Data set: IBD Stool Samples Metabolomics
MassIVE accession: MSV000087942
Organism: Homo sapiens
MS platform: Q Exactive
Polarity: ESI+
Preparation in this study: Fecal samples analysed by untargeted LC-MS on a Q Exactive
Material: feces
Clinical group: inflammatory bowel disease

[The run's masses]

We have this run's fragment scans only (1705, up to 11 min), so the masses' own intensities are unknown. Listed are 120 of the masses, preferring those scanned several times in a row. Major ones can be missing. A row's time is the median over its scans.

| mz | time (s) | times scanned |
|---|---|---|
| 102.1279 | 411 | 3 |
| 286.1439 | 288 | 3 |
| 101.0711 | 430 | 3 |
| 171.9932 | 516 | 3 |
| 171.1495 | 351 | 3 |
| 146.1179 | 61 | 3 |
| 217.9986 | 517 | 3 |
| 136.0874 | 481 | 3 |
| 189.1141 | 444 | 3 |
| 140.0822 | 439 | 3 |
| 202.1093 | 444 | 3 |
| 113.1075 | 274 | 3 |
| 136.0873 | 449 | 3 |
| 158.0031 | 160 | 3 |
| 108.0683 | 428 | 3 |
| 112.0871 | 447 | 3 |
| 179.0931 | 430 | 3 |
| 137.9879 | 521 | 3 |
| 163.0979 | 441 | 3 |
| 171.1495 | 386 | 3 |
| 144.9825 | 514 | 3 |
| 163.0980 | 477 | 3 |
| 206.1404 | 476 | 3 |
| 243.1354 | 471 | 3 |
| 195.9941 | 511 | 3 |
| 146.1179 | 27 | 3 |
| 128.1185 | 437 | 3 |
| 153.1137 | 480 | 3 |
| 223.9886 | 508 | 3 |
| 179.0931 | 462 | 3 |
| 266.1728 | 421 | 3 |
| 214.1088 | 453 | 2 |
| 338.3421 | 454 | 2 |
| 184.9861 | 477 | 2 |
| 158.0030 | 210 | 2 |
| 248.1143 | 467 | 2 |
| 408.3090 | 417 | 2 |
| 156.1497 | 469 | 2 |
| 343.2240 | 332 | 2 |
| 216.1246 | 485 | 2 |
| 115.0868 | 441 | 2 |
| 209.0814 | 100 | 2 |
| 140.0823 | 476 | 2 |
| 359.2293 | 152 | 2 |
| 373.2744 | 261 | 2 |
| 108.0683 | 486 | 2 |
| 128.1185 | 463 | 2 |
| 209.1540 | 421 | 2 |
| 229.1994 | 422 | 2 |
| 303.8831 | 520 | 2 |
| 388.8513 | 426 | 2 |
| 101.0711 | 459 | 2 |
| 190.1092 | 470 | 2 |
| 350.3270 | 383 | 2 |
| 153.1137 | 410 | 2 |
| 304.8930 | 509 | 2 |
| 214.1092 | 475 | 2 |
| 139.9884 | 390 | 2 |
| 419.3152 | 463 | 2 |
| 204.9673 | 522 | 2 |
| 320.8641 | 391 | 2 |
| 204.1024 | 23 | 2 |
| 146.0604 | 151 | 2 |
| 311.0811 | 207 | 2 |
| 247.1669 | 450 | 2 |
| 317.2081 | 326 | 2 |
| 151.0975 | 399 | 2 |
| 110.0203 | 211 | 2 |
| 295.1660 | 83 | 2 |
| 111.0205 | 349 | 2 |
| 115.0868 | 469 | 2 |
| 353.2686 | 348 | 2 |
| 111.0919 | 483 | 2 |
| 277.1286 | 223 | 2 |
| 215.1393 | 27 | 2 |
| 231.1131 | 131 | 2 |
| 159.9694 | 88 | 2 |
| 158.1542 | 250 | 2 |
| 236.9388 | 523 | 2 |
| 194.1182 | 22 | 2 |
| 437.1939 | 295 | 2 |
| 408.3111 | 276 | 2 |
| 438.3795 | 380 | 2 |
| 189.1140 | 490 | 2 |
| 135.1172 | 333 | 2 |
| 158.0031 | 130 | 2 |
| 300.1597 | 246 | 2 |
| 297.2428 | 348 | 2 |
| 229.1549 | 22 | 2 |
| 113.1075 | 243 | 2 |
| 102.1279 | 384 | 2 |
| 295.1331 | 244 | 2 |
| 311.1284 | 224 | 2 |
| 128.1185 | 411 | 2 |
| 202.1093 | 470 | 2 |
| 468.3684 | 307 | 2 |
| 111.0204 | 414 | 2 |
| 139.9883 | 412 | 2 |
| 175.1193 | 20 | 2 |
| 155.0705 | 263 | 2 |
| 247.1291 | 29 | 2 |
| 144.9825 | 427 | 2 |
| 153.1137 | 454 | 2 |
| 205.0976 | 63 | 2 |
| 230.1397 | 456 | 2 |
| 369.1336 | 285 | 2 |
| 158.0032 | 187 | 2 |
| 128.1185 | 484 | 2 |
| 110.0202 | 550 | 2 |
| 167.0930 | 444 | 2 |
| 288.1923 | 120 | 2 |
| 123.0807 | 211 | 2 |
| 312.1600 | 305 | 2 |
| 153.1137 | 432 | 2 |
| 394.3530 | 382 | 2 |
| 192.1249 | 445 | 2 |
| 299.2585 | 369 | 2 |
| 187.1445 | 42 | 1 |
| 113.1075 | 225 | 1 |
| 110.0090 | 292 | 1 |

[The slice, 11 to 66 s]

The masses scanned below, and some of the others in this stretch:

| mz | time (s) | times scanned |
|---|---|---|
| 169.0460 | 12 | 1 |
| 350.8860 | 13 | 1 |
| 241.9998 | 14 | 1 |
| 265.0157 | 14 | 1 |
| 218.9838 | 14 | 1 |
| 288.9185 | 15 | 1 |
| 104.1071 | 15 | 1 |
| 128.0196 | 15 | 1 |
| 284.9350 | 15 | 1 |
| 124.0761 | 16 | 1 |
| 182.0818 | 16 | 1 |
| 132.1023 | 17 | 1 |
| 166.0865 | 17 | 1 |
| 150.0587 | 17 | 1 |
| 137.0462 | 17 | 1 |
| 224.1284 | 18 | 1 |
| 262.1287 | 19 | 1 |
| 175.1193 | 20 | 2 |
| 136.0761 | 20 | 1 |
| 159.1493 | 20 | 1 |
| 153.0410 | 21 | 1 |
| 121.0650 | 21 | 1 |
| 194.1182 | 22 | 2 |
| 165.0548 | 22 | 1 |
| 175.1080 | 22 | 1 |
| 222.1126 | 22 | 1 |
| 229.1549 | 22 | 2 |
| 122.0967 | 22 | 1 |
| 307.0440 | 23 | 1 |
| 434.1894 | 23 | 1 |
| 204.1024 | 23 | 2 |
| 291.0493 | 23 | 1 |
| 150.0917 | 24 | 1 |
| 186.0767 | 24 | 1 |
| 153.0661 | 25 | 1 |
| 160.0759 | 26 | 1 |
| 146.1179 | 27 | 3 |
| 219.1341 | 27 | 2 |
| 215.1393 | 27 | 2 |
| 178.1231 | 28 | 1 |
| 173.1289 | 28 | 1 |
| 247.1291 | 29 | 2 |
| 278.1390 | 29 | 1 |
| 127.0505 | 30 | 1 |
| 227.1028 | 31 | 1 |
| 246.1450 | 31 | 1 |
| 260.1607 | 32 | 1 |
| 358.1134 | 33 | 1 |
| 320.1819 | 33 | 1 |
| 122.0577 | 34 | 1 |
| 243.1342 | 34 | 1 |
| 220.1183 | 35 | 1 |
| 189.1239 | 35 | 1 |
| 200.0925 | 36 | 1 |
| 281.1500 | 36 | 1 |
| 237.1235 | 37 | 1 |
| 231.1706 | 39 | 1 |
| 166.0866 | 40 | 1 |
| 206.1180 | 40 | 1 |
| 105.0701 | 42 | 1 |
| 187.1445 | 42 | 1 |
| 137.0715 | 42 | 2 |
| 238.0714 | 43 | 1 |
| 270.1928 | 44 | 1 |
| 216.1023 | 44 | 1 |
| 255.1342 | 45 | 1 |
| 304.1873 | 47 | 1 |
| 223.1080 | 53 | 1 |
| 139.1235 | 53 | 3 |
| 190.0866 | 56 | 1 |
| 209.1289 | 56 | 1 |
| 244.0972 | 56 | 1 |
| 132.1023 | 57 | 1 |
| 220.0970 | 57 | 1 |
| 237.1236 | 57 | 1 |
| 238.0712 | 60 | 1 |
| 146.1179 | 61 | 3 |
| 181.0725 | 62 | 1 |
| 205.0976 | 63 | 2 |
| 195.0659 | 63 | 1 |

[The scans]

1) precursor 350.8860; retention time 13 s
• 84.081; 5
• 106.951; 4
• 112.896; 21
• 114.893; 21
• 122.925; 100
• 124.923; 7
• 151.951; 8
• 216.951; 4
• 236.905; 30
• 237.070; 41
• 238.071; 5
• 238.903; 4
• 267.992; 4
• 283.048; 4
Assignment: Reads as inorganic or metal-containing ion.

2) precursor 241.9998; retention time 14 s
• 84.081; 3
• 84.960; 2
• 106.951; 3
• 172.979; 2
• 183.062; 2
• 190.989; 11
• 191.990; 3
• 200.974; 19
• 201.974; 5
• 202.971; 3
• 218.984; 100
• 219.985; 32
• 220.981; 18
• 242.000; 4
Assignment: Reads as inorganic or metal-containing ion.

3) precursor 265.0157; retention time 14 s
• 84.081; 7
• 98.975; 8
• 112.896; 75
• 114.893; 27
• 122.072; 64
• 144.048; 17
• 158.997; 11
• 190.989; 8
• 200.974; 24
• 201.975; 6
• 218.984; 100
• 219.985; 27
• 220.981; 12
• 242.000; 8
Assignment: Reads as inorganic or metal-containing ion. A better scan would help confirm this.

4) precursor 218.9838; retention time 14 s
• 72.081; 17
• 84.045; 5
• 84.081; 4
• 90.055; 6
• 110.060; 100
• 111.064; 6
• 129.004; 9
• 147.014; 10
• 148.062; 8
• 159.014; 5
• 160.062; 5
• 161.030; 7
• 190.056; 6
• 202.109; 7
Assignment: No annotation.

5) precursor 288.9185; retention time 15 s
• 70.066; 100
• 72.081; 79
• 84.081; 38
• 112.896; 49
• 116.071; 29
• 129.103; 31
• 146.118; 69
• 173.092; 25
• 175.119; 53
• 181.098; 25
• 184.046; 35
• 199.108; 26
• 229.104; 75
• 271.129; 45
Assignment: Reads as inorganic or metal-containing ion. A better scan would help confirm this.

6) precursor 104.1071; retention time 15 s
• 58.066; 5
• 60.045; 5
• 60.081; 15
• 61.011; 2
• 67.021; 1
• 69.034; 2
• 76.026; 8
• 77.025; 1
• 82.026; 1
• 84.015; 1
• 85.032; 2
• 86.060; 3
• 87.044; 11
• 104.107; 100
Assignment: Composition C5H14NO+; not identified further. A better scan would help confirm this.

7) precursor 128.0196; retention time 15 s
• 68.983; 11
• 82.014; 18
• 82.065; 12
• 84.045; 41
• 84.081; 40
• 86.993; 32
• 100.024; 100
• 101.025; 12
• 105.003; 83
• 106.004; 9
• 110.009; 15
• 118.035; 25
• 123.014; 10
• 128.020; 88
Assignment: Probably not a sample metabolite as such: magnesium adduct ion, MgC3H6NO3+.

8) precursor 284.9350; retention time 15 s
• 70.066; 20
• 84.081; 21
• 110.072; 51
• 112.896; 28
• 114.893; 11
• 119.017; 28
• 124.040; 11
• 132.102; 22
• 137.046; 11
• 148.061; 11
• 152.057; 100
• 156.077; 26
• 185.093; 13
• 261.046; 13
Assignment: Small ions: 84.081 C5H10N+, 70.066 C4H8N+. Often a marker: 84.081 (lysine or pipecolate immonium), 70.066 (proline immonium); isomers are possible.

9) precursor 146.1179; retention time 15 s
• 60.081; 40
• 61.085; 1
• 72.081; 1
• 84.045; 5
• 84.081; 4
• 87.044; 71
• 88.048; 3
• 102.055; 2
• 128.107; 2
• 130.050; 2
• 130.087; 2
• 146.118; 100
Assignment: Composition C7H16NO2+; not identified further.
Annotated peaks: m/z 146.118 precursor; m/z 87.044 C4H7O2+ (loss of C3H9N); m/z 84.081 C5H10N+ (loss of C2H6O2); m/z 84.045 C4H6NO+; m/z 60.081 C3H10N+ (loss of C4H6O2)

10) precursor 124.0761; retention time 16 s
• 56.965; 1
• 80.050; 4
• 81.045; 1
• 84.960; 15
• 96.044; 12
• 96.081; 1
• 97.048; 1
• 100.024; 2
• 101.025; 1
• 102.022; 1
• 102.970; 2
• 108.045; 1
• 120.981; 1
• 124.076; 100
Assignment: Composition C7H10NO+; not identified further. May be an in-source fragment.

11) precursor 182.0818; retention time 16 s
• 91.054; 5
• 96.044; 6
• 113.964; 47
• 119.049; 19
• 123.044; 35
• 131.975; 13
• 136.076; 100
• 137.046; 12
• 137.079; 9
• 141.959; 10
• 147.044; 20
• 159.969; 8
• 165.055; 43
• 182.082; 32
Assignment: [M+H]+ of C9H11NO3, probably Tyrosine, NC(Cc1ccc(O)cc1)C(=O)O. Class: Carboxylic acids and derivatives.
Structure candidates for C9H11NO3 [M+H]+, most likely first: 79% Tyrosine, NC(Cc1ccc(O)cc1)C(=O)O; 21% other
Annotated peaks: m/z 182.082 precursor; m/z 165.055 C9H9O3+ (loss of NH3); m/z 147.044 C9H7O2+ (loss of H2O + NH3); m/z 136.076 C8H10NO+ tyrosine immonium; m/z 123.044 C7H7O2+ (loss of C2H5NO); m/z 119.049 C8H7O+ (loss of CH5NO2); m/z 96.044 C5H6NO+ (loss of C4H6O2); m/z 91.054 C7H7+ benzyl/tropylium

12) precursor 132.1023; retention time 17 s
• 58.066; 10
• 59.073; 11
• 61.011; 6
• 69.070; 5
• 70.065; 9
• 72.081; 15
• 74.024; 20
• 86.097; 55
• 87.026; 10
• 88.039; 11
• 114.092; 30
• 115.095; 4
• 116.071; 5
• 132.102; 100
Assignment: Ion C6H14NO2+, likely [M+H]+ of C6H13NO2; structure open.
Annotated peaks: m/z 132.102 precursor; m/z 116.071 C5H10NO2+ (loss of CH4); m/z 114.092 C6H12NO+ (loss of H2O); m/z 88.039 C3H6NO2+ (loss of C3H8); m/z 86.097 C5H12N+ (loss of CH2O2); m/z 74.024 C2H4NO2+ (loss of C4H10); m/z 72.081 C4H10N+ (loss of C2H4O2); m/z 70.065 C4H8N+ (loss of C2H6O2); m/z 69.070 C5H9+ (loss of CH5NO2); m/z 58.066 C3H8N+ (loss of C3H6O2)

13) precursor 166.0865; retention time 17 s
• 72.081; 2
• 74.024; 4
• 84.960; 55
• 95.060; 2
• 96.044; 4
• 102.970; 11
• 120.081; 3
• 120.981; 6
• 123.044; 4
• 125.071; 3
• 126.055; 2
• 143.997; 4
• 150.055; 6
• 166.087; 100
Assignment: Composition C9H12NO2+; not identified further.

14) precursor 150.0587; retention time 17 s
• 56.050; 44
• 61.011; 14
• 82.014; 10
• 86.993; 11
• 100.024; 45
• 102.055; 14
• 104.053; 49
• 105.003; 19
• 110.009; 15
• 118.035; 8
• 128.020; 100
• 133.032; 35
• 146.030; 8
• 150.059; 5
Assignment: Composition C5H12NO2S+; not identified further. Much of the strong signal is not assigned to this ion.

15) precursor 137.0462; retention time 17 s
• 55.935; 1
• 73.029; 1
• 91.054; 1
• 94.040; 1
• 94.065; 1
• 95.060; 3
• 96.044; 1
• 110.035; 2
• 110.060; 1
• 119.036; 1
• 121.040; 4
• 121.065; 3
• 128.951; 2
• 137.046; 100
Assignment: Composition C5H5N4O+; not identified further.

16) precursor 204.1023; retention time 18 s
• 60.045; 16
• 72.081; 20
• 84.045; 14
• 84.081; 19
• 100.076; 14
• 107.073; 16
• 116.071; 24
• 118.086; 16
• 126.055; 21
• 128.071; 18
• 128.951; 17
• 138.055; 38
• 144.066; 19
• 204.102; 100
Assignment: Tentative composition C12H14NO2+.
Annotated peaks: m/z 204.102 precursor; m/z 138.055 C7H8NO2+ (loss of C5H6); m/z 128.071 C6H10NO2+ (loss of C6H4); m/z 126.055 C6H8NO2+ (loss of C6H6); m/z 116.071 C5H10NO2+ (loss of C7H4); m/z 107.073 C7H9N+•; m/z 100.076 C5H10NO+; m/z 84.081 C5H10N+; m/z 84.045 C4H6NO+; m/z 72.081 C4H10N+; m/z 60.045 C2H6NO+

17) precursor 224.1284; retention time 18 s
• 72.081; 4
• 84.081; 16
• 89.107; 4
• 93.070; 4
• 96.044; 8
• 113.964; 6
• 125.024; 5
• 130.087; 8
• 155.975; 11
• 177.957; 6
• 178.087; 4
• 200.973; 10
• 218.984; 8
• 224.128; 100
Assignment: Tentative composition C12H18NO3+.
Annotated peaks: m/z 224.128 precursor; m/z 178.087 C10H12NO2+ (loss of C2H6O); m/z 130.087 C6H12NO2+ (loss of C6H6O); m/z 125.024 C6H5O3+ (loss of C6H13N); m/z 96.044 C5H6NO+; m/z 93.070 C7H9+; m/z 84.081 C5H10N+; m/z 72.081 C4H10N+

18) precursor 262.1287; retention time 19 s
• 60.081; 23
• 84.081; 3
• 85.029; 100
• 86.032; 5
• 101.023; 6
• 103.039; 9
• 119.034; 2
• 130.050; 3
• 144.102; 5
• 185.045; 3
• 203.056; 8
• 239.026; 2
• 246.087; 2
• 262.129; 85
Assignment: Lipid CAR 4:1;O2 (C11H19NO6, [M+H]+), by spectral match. Compound class: acylcarnitine.
Annotated peaks: m/z 262.129 precursor; m/z 203.056 C8H11O6+ (loss of C3H9N); m/z 185.045 C8H9O5+; m/z 144.102 C7H14NO2+; m/z 103.039 C4H7O3+; m/z 101.023 C4H5O3+; m/z 85.029 C4H5O2+; m/z 60.081 C3H10N+

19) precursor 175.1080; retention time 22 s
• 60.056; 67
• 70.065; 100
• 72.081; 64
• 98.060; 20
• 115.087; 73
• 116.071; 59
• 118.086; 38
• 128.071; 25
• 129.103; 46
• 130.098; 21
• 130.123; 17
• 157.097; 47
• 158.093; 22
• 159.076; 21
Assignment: Ion C7H15N2O3+, likely [M+H]+ of C7H14N2O3; structure open. Class: Carboxylic acids and derivatives.
Structure candidates for C7H14N2O3 [M+H]+, most likely first: 46% Gly-Val, CC(C)C(NC(=O)CN)C(=O)O; 54% other
Annotated peaks: m/z 159.076 C6H11N2O3+ (loss of CH4); m/z 157.097 C7H13N2O2+ (loss of H2O); m/z 129.103 C6H13N2O+ (loss of CH2O2); m/z 128.071 C6H10NO2+ (loss of CH5NO); m/z 118.086 C5H12NO2+ (loss of C2H3NO); m/z 116.071 C5H10NO2+ (loss of C2H5NO); m/z 115.087 C5H11N2O+ (loss of C2H4O2); m/z 98.060 C5H8NO+ (loss of C2H7NO2); m/z 72.081 C4H10N+; m/z 70.065 C4H8N+

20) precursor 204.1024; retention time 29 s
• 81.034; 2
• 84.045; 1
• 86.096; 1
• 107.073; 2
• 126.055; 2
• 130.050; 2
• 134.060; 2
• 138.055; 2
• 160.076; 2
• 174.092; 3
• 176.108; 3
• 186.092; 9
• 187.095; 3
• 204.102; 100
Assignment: Composition C12H14NO2+; not identified further.
Annotated peaks: m/z 204.102 precursor; m/z 186.092 C12H12NO+ (loss of H2O); m/z 176.108 C11H14NO+ (loss of CO); m/z 174.092 C11H12NO+ (loss of CH2O); m/z 160.076 C10H10NO+ (loss of C2H4O); m/z 138.055 C7H8NO2+ (loss of C5H6); m/z 134.060 C8H8NO+ (loss of C4H6O); m/z 126.055 C6H8NO2+ (loss of C6H6); m/z 107.073 C7H9N+•; m/z 84.045 C4H6NO+; m/z 81.034 C5H5O+

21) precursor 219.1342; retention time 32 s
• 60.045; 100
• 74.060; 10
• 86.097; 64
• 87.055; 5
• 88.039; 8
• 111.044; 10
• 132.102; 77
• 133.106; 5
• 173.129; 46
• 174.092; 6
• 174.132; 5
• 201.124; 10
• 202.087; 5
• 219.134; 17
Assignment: Neutral formula C9H18N2O4 ([M+H]+); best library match Serylleucine, SMILES C(N)(CO)C(=O)NC(CC(C)C)C(=O)O. The isomer Ser-Ile (CCC(C)C(NC(=O)C(N)CO)C(=O)O) fits about as well. Compound class: Organic acids and derivatives > Carboxylic acids and derivatives.
Annotated peaks: m/z 219.134 precursor; m/z 201.124 C9H17N2O3+ (loss of H2O); m/z 173.129 C8H17N2O2+ (loss of CH2O2); m/z 132.102 C6H14NO2+ (loss of C3H5NO2); m/z 87.055 C3H7N2O+; m/z 86.097 C5H12N+; m/z 74.060 C3H8NO+; m/z 60.045 C2H6NO+

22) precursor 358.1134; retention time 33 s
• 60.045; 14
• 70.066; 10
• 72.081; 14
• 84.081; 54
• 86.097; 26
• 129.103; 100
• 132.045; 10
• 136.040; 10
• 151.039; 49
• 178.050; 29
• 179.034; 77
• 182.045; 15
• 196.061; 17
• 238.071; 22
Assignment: Composition C15H20NO9+; not identified further. Class: Carboxylic acids and derivatives.
Annotated peaks: m/z 238.071 C11H12NO5+; m/z 196.061 C9H10NO4+; m/z 182.045 C8H8NO4+; m/z 179.034 C9H7O4+; m/z 178.050 C9H8NO3+; m/z 151.039 C8H7O3+; m/z 136.040 C7H6NO2+; m/z 132.045 C8H6NO+; m/z 86.097 C5H12N+; m/z 84.081 C5H10N+; m/z 72.081 C4H10N+; m/z 70.066 C4H8N+; m/z 60.045 C2H6NO+

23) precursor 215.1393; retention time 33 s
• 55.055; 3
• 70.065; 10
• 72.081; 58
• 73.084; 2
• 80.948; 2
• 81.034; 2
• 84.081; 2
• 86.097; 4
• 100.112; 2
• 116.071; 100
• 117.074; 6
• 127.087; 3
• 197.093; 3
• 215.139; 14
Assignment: Neutral formula C10H18N2O3 ([M+H]+); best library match Valylproline, SMILES CC(C)C(N)C(=O)N1CCCC1C(=O)O. Compound class: Organic acids and derivatives / Carboxylic acids and derivatives.
Annotated peaks: m/z 215.139 precursor; m/z 127.087 C6H11N2O+ (loss of C4H8O2); m/z 116.071 C5H10NO2+ (*N1CCCC1C(=O)O); m/z 86.097 C5H12N+; m/z 84.081 C5H10N+; m/z 72.081 C4H10N+ valine immonium; m/z 70.065 C4H8N+ pyrrolinium (proline/pyrrolidine immonium); m/z 55.055 C4H7+

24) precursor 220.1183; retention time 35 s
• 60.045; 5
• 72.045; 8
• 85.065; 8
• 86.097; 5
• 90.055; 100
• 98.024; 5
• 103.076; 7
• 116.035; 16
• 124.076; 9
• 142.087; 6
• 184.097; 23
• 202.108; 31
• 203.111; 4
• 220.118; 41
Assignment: Neutral formula C9H17NO5 ([M+H]+); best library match pantothenic acid, SMILES CC(C)(CO)C(O)C(=O)NCCC(=O)O. (Organic oxygen compounds > Organooxygen compounds).
Annotated peaks: m/z 220.118 precursor; m/z 202.108 C9H16NO4+ (loss of H2O); m/z 184.097 C9H14NO3+ (loss of 2 H2O); m/z 142.087 C7H12NO2+ (loss of C2H6O3); m/z 124.076 C7H10NO+; m/z 116.035 C4H6NO3+ (*C(=O)NCCC(=O)O); m/z 103.076 C5H11O2+ (*C(O)C(C)(C)CO); m/z 98.024 C4H4NO2+; m/z 90.055 C3H8NO2+; m/z 86.097 C5H12N+; m/z 85.065 C5H9O+; m/z 72.045 C3H6NO+

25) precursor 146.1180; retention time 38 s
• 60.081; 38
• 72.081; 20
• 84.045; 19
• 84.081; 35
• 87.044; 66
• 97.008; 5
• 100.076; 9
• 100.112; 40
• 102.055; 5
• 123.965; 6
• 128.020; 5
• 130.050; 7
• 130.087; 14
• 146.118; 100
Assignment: Composition C7H16NO2+; not identified further.
Annotated peaks: m/z 146.118 precursor; m/z 130.087 C6H12NO2+ (loss of CH4); m/z 102.055 C4H8NO2+ (loss of C3H8); m/z 100.112 C6H14N+ (loss of CH2O2); m/z 100.076 C5H10NO+ (loss of C2H6O); m/z 87.044 C4H7O2+ (loss of C3H9N); m/z 84.081 C5H10N+ (loss of C2H6O2); m/z 84.045 C4H6NO+; m/z 72.081 C4H10N+ (loss of C3H6O2); m/z 60.081 C3H10N+ (loss of C4H6O2)

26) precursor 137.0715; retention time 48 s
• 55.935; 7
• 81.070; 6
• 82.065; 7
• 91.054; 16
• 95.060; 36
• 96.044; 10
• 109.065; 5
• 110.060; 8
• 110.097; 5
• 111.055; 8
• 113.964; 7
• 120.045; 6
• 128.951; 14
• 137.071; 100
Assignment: Composition C7H9N2O+; not identified further.
Annotated peaks: m/z 137.071 precursor; m/z 120.045 C7H6NO+ (loss of NH3); m/z 111.055 C5H7N2O+ (loss of C2H2); m/z 110.060 C6H8NO+ (loss of HCN); m/z 96.044 C5H6NO+ (loss of C2H3N); m/z 95.060 C5H7N2+ (loss of C2H2O); m/z 82.065 C5H8N+ (loss of C2HNO); m/z 81.070 C6H9+ (loss of CN2O)

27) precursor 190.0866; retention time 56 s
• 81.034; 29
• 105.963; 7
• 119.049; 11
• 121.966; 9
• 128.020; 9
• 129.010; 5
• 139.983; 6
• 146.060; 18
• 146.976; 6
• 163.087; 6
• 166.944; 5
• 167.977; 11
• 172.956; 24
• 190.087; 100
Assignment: Ion C11H12NO2+, likely [M+H]+ of C11H11NO2; structure open.

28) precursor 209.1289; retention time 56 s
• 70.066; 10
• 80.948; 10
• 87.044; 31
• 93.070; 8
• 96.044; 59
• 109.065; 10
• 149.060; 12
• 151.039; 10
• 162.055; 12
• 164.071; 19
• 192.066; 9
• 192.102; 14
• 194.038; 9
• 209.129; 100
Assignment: Ion C11H17N2O2+, likely [M+NH4]+ of C11H13NO2; structure open.
Annotated peaks: m/z 209.129 precursor; m/z 192.102 C11H14NO2+ (loss of NH3); m/z 164.071 C9H10NO2+ (loss of C2H7N); m/z 149.060 C9H9O2+ (loss of C2H8N2); m/z 109.065 C7H9O+; m/z 96.044 C5H6NO+; m/z 93.070 C7H9+; m/z 87.044 C4H7O2+; m/z 70.066 C4H8N+

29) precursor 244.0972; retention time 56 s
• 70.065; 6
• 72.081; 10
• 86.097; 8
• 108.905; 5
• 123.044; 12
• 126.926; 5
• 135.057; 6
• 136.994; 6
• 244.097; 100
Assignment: Tentative composition C14H14NO3+.

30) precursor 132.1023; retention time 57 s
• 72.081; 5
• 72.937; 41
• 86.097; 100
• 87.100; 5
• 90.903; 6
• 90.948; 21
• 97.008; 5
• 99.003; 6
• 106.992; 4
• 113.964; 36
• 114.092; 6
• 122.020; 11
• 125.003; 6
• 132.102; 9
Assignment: Ion C6H14NO2+, likely [M+H]+ of C6H13NO2; structure open.

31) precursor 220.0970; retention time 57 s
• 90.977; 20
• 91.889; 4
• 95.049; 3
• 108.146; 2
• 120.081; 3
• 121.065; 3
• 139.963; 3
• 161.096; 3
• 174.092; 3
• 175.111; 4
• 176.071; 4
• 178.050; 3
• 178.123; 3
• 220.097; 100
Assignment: Tentative composition C12H14NO3+.

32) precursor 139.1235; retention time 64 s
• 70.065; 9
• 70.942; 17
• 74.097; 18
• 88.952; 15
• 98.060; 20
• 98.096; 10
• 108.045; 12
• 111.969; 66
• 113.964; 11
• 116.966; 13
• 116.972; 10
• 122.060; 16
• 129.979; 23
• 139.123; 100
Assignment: Composition C8H15N2+; not identified further. A better scan would help confirm this. Much of the strong signal is not assigned to this ion.

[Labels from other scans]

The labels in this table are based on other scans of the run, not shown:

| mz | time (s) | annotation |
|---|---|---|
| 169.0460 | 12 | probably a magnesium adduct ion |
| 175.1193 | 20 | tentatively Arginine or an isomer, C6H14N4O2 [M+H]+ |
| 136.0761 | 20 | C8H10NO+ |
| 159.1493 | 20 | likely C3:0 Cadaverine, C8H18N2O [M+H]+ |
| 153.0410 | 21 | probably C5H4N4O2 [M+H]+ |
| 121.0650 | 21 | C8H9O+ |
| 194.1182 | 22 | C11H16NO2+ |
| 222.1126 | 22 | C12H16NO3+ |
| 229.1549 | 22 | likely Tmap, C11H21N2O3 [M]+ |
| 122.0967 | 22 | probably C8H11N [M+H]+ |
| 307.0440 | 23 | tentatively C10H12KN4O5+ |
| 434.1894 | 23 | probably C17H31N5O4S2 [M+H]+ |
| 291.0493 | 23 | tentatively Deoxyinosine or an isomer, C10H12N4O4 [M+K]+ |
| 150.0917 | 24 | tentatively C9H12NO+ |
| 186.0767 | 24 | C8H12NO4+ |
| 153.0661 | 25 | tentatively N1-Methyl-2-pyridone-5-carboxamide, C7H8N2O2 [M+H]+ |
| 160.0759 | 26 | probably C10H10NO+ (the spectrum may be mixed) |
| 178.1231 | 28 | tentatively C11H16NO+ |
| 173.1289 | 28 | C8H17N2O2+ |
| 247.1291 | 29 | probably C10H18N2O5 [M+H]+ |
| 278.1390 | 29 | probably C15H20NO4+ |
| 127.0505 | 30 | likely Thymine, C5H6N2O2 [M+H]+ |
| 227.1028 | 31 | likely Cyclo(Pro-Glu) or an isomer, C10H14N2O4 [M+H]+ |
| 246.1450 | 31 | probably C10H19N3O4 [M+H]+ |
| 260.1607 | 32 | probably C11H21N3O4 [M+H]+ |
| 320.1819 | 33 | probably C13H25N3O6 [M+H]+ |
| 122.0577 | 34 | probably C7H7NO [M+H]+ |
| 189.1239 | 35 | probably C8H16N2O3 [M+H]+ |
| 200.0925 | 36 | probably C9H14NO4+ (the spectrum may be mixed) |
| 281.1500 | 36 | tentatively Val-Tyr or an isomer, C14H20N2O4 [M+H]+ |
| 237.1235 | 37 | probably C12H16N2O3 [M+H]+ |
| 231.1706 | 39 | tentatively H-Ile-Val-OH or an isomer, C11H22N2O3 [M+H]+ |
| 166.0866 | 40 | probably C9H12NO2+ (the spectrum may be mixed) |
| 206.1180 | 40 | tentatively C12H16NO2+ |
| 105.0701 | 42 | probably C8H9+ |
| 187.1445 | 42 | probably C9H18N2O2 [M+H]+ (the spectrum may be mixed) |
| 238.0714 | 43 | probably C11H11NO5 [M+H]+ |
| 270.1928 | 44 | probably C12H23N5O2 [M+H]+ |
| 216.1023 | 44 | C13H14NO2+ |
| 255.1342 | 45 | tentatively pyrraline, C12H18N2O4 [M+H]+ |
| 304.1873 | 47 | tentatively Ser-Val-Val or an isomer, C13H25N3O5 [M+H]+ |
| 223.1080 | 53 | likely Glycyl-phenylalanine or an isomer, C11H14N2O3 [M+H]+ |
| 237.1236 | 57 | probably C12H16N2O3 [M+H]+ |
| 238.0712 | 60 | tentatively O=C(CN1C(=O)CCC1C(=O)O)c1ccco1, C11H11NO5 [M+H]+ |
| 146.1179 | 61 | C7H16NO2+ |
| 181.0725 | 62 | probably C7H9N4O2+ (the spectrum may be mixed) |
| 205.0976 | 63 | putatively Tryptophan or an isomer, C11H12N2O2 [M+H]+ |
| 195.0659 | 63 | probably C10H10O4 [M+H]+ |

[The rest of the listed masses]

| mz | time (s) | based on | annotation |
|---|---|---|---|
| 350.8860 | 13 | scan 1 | probably an inorganic or metal-containing ion |
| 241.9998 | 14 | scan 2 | probably an inorganic or metal-containing ion |
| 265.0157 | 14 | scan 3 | probably an inorganic or metal-containing ion |
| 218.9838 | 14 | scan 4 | unlabelled |
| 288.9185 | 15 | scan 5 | probably an inorganic or metal-containing ion |
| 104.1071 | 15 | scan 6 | probably C5H14NO+ |
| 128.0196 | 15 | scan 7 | probably a magnesium adduct ion |
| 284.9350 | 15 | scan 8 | unlabelled |
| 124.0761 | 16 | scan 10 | probably C7H10NO+ |
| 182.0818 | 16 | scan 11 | likely Tyrosine, C9H11NO3 [M+H]+ |
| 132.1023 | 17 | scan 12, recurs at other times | probably C6H13NO2 [M+H]+ (perhaps background, or a peak's tail) |
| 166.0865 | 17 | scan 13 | probably C9H12NO2+ |
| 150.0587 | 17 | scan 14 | probably C5H12NO2S+ (the spectrum may be mixed) |
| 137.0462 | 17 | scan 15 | probably C5H5N4O+ |
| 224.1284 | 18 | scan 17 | tentatively C12H18NO3+ |
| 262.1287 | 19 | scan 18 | putatively CAR 4:1;O2, C11H19NO6 [M+H]+ |
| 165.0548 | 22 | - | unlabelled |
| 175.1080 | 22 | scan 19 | probably C7H14N2O3 [M+H]+ |
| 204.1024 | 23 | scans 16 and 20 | tentatively C12H14NO2+ |
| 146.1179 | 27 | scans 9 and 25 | C7H16NO2+ |
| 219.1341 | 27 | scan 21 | putatively Serylleucine or an isomer, C9H18N2O4 [M+H]+ |
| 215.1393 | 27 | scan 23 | putatively Valylproline, C10H18N2O3 [M+H]+ |
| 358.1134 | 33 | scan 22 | C15H20NO9+ |
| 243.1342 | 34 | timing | probably [M+H-NH3]+ of the molecule that gives 260.1607 (C11H21N3O4) |
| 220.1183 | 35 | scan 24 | putatively pantothenic acid, C9H17NO5 [M+H]+ |
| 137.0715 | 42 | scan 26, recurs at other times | C7H9N2O+ (perhaps background, or a peak's tail) |
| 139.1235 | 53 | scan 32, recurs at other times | probably C8H15N2+ (the spectrum may be mixed) (perhaps background, or a peak's tail) |
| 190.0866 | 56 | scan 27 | probably C11H11NO2 [M+H]+ |
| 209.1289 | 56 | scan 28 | probably C11H13NO2 [M+NH4]+ |
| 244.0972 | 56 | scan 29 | tentatively C14H14NO3+ |
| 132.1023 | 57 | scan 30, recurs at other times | probably C6H13NO2 [M+H]+ (perhaps background, or a peak's tail) |
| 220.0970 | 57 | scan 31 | tentatively C12H14NO3+ |

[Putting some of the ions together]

- At 32 s, 2 masses probably come from one molecule, C11H21N3O4: 260.1607 [M+H]+ and 243.1342 [M+H-NH3]+.